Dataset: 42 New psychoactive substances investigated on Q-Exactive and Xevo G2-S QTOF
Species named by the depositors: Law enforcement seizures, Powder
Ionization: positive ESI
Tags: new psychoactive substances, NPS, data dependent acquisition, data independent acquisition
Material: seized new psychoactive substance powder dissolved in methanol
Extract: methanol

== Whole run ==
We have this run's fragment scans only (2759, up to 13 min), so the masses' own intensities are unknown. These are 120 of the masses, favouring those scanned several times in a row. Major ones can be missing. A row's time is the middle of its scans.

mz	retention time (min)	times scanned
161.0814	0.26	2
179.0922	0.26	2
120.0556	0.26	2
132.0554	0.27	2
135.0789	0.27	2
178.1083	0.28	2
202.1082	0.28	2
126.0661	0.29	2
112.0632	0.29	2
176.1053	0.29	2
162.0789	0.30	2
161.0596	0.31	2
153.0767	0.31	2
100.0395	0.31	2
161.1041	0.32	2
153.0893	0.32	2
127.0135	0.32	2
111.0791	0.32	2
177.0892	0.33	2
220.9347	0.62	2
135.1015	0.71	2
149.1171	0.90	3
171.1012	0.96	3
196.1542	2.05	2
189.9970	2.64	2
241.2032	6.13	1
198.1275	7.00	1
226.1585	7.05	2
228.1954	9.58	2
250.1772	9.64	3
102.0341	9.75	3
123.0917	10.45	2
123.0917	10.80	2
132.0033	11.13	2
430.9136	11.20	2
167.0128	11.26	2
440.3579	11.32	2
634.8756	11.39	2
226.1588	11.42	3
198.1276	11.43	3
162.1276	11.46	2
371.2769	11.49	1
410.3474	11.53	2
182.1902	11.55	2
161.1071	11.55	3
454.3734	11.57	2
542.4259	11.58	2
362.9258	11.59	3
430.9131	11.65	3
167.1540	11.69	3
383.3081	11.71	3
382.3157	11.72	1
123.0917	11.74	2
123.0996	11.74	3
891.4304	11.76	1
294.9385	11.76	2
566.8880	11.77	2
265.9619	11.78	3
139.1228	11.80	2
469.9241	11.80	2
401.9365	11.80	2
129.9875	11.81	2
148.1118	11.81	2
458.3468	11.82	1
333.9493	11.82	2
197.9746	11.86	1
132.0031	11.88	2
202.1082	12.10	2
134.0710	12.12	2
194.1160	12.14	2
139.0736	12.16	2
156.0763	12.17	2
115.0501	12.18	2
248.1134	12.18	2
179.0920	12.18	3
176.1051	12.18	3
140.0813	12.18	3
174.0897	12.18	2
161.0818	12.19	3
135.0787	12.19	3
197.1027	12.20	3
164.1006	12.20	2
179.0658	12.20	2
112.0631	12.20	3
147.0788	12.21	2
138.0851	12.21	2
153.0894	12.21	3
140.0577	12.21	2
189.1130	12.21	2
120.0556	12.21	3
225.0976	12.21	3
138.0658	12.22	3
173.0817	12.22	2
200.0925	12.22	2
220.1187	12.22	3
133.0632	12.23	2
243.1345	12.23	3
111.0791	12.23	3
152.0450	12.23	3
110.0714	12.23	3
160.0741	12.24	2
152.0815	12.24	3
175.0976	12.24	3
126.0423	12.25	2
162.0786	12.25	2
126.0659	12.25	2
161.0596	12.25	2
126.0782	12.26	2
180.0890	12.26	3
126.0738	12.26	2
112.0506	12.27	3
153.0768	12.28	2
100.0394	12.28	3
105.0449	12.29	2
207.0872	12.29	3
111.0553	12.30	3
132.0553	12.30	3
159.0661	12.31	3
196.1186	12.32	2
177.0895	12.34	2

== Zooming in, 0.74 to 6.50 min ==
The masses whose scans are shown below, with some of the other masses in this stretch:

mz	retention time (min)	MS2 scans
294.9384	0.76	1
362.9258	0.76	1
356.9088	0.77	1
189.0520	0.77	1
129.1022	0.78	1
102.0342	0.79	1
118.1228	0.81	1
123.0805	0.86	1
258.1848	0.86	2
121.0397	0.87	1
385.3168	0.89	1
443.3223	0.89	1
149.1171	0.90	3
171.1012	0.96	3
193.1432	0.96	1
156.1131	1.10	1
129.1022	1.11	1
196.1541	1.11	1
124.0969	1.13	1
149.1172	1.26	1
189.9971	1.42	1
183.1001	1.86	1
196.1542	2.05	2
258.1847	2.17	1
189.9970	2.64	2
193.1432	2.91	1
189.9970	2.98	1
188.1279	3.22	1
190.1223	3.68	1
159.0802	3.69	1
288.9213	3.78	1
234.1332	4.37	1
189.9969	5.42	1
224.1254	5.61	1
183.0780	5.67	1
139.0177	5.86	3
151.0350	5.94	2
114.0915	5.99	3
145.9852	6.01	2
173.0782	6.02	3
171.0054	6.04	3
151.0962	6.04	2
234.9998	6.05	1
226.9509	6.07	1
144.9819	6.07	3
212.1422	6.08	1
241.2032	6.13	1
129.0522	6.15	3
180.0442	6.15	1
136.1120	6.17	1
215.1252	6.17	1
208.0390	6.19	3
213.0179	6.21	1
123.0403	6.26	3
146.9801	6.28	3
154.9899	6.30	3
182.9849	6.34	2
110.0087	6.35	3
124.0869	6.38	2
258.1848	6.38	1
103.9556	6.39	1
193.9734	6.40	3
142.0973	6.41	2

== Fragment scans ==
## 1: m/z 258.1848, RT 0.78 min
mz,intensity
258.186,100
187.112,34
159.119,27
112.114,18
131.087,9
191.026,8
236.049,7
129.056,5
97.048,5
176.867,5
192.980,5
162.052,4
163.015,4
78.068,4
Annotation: [M+H]+ of C17H23NO; a weak lead is 1-(2,3-dihydro-1H-inden-5-yl)-2-pyrrolidin-1-ylbutan-1-one, CCC(C(=O)c1ccc2c(c1)CCC2)N1CCCC1 or something close to it. (p = 0.51).
Chance of each structure for C17H23NO [M+H]+:
  1-(2,3-dihydro-1H-inden-5-yl)-2-pyrrolidin-1-ylbutan-1-one, CCC(C(=O)c1ccc2c(c1)CCC2)N1CCCC1, p=0.39
  none of these, p=0.61
Annotated peaks:
  112.114 C7H14N+
  131.087 C10H11+
  159.119 C12H15+
  187.112 C13H15O+
  258.186 C17H24NO+ (precursor)

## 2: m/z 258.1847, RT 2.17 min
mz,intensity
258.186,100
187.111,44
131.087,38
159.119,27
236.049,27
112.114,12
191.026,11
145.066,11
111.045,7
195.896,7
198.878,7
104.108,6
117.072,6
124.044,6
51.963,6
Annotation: Low-mass fragments fit 112.114 C7H14N+, 104.108 C5H14NO+. No confident formula. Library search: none.

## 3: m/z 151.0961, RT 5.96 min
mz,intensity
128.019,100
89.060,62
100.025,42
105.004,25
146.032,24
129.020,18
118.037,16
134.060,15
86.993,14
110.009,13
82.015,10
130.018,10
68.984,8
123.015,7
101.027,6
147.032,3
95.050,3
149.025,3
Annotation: The ion is C6H15O4+. Much of the strong signal is not assigned to this ion.

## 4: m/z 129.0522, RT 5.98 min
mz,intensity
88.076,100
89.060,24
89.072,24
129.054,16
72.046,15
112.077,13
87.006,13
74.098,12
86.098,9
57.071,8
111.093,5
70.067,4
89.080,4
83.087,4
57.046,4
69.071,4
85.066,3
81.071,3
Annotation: Ion formula probably C4H10NaO3+. This spectrum alone may not be enough to confirm it. Much of the strong signal is not assigned to this ion.

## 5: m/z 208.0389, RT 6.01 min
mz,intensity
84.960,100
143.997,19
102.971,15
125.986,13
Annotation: Likely calcium adduct ion: CaC7H10N3O2+. (p = 0.80)

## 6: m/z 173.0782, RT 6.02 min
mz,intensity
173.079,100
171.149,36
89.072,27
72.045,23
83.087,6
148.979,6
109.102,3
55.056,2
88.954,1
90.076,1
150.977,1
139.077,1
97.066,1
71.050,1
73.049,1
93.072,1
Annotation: No confident formula. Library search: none.

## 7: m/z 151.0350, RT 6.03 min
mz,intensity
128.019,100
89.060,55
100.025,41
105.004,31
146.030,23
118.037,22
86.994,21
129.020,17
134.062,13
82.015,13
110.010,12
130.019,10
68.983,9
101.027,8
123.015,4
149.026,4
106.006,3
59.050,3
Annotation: Likely magnesium adduct ion: MgC5H7N2O2+. (p = 0.79)

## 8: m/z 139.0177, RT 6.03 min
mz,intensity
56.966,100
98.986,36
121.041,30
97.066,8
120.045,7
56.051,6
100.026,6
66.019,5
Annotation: Likely calcium adduct ion: CaC4H7N2O+. A better scan would help confirm this. (p = 0.90)

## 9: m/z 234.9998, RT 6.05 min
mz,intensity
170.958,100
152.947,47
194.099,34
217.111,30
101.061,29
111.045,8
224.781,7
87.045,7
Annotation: Low-mass fragments fit 87.045 C4H7O2+. No confident formula. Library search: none.

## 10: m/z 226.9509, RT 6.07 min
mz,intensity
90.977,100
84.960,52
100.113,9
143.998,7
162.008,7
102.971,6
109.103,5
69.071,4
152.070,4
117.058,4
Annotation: Likely salt cluster ion. (p = 0.80)

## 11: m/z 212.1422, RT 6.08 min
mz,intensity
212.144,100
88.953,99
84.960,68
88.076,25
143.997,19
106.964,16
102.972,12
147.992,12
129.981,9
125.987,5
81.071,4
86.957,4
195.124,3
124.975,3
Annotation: Ion formula probably C13H19NNa+. Another ion of the same compound would help confirm this. Much of the strong signal is not assigned to this ion.

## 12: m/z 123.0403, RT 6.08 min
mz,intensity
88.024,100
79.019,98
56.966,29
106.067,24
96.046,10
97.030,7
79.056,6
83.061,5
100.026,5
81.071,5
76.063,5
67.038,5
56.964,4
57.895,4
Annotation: No confident formula. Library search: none.

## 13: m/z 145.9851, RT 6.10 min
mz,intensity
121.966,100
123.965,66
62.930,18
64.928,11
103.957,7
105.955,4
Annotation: Likely inorganic or metal-containing ion. (p = 0.80)

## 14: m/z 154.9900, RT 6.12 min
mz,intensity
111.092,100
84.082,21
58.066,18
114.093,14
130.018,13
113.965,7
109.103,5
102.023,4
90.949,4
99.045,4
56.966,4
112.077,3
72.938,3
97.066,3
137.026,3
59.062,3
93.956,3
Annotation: No confident formula. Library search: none.

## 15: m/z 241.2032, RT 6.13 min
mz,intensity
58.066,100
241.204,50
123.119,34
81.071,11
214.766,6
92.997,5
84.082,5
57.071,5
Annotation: Low-mass fragments fit 84.082 C5H10N+, 58.066 C3H8N+. Ranked ion formulas (unconfirmed): C12H25N4O+, score 0.36. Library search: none.

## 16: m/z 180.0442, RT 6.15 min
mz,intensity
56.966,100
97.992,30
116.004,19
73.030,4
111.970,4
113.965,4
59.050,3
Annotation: Likely calcium adduct ion: CaC6H10N3O+. (p = 0.62)

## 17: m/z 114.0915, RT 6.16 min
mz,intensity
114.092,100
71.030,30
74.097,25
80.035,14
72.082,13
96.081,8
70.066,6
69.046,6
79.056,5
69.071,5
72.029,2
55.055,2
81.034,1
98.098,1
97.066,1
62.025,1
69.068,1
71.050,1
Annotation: Ion C6H12NO+, likely [M+H]+ of C6H11NO; structure open. (p = 0.98).
Chance of each structure for C6H11NO [M+H]+:
  Caprolactam, OC1=NCCCCC1, p=0.39
  azepan-4-one, O=C1CCCNCC1, p=0.03
  2-Acetylpyrrolidine, CC(=O)C1CCCN1, p=0.03
  none of these, p=0.55
Annotated peaks:
  55.055 C4H7+
  69.071 C5H9+
  70.066 C4H8N+
  72.082 C4H10N+
  79.056 C6H7+
  96.081 C6H10N+
  114.092 C6H12NO+ (precursor)

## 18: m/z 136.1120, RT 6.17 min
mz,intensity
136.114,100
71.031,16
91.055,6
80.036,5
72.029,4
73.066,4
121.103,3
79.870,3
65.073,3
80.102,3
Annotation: The ion is C9H14N+.

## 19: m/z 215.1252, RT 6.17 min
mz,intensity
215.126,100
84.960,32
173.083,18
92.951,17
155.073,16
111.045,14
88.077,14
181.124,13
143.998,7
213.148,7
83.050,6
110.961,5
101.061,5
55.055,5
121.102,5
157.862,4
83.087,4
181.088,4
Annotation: No confident formula. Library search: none.

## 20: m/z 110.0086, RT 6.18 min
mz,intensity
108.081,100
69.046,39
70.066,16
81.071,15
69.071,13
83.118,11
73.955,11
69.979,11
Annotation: No confident formula. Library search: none.

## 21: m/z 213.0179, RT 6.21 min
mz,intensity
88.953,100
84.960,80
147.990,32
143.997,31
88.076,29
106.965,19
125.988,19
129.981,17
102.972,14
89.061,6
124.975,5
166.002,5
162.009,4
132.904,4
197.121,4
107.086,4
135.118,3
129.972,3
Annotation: Low-mass fragments fit 89.061 C4H9O2+. No confident formula. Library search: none.

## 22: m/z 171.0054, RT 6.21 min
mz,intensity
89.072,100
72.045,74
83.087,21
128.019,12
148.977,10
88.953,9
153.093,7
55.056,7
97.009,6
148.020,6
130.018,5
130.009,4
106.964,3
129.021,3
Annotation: No confident formula. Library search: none.

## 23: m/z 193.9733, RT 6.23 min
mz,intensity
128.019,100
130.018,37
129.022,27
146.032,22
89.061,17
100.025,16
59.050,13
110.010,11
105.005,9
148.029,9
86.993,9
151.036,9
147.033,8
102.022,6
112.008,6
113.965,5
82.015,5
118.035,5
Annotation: No confident formula. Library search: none.

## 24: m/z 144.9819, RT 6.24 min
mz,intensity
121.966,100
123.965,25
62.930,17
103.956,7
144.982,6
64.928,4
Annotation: Likely inorganic or metal-containing ion. (p = 0.80)

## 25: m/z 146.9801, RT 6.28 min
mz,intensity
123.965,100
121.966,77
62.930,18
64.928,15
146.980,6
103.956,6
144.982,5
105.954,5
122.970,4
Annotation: Likely inorganic or metal-containing ion. (p = 0.80)

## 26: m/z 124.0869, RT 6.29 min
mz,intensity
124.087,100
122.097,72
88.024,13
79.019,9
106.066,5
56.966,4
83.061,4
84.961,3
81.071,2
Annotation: Low-mass fragments fit 83.061 C4H7N2+. No confident formula. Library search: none.

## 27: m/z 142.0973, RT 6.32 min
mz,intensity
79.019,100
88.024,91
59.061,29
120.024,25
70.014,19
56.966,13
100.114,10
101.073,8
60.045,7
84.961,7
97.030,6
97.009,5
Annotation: Ion C6H12N3O+, likely [M+H]+ of C6H11N3O; structure open. Much of the strong signal is not assigned to this ion.

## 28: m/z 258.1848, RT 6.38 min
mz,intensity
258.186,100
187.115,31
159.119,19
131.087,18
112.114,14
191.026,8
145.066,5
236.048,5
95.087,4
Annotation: Ion formula probably C17H24NO+. Another ion of the same compound would help confirm this.

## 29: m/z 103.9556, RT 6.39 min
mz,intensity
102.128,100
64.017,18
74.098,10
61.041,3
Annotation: No confident formula. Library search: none.

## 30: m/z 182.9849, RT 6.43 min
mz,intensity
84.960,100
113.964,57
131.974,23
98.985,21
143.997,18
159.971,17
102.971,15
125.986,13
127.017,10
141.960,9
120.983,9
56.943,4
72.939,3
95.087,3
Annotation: Likely inorganic or metal-containing ion. A better scan would help confirm this. (p = 0.78)

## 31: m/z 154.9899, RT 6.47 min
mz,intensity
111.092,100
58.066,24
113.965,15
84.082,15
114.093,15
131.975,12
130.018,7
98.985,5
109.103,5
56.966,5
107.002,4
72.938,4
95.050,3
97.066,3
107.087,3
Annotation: No confident formula. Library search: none.

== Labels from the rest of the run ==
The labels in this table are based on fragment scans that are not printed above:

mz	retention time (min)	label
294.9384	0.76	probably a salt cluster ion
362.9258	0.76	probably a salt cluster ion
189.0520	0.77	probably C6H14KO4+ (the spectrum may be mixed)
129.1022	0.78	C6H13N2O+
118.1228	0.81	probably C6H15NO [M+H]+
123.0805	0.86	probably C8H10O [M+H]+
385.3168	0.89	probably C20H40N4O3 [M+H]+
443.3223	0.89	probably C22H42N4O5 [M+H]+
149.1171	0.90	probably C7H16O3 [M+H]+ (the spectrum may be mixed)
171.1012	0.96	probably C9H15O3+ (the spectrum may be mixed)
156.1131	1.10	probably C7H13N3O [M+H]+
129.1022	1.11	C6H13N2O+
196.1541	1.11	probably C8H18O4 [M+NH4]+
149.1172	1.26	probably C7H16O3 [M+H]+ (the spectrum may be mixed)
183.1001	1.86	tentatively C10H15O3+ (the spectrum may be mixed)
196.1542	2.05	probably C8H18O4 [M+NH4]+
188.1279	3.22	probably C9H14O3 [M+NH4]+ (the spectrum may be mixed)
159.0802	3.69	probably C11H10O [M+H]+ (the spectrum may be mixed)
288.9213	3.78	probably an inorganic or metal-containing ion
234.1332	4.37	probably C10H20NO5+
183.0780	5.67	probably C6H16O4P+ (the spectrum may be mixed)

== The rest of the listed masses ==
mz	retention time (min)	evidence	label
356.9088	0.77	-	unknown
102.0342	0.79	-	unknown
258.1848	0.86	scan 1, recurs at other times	tentatively 1-(2,3-dihydro-1H-inden-5-yl)-2-pyrrolidin-1-ylbutan-1-one or an isomer, C17H23NO [M+H]+ (perhaps background, or a peak's tail)
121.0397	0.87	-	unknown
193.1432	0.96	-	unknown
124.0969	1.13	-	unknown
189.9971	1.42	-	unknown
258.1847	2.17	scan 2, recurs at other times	unknown (perhaps background, or a peak's tail)
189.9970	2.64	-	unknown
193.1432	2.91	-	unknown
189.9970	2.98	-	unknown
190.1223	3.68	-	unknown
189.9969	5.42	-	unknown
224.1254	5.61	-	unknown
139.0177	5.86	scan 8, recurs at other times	probably a calcium adduct ion (perhaps background, or a peak's tail)
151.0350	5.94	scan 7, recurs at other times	probably a magnesium adduct ion (perhaps background, or a peak's tail)
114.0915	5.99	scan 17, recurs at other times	probably C6H11NO [M+H]+ (perhaps background, or a peak's tail)
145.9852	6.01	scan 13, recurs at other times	probably an inorganic or metal-containing ion (perhaps background, or a peak's tail)
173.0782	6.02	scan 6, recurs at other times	unknown (perhaps background, or a peak's tail)
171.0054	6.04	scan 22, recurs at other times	unknown (perhaps background, or a peak's tail)
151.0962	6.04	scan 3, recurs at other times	probably C6H15O4+ (the spectrum may be mixed) (perhaps background, or a peak's tail)
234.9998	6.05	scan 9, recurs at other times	unknown (perhaps background, or a peak's tail)
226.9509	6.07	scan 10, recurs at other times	probably a salt cluster ion (perhaps background, or a peak's tail)
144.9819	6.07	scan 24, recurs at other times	probably an inorganic or metal-containing ion (perhaps background, or a peak's tail)
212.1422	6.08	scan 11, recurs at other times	tentatively C13H19NNa+ (the spectrum may be mixed) (perhaps background, or a peak's tail)
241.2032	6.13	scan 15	unknown
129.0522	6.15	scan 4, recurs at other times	tentatively C4H10NaO3+ (the spectrum may be mixed) (perhaps background, or a peak's tail)
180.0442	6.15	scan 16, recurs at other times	probably a calcium adduct ion (perhaps background, or a peak's tail)
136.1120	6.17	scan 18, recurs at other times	probably C9H14N+ (perhaps background, or a peak's tail)
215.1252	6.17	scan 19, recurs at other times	unknown (perhaps background, or a peak's tail)
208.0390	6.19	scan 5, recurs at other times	probably a calcium adduct ion (perhaps background, or a peak's tail)
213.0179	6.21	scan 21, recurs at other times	unknown (perhaps background, or a peak's tail)
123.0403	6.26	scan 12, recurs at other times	unknown (perhaps background, or a peak's tail)
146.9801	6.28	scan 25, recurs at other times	probably an inorganic or metal-containing ion (perhaps background, or a peak's tail)
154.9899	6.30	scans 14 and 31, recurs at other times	unknown (perhaps background, or a peak's tail)
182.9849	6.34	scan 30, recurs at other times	probably an inorganic or metal-containing ion (perhaps background, or a peak's tail)
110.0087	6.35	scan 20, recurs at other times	unknown (perhaps background, or a peak's tail)
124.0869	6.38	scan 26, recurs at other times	unknown (perhaps background, or a peak's tail)
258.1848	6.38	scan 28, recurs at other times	tentatively C17H24NO+ (perhaps background, or a peak's tail)
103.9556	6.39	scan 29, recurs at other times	unknown (perhaps background, or a peak's tail)
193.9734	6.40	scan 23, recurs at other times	unknown (perhaps background, or a peak's tail)
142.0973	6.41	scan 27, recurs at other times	probably C6H11N3O [M+H]+ (the spectrum may be mixed) (perhaps background, or a peak's tail)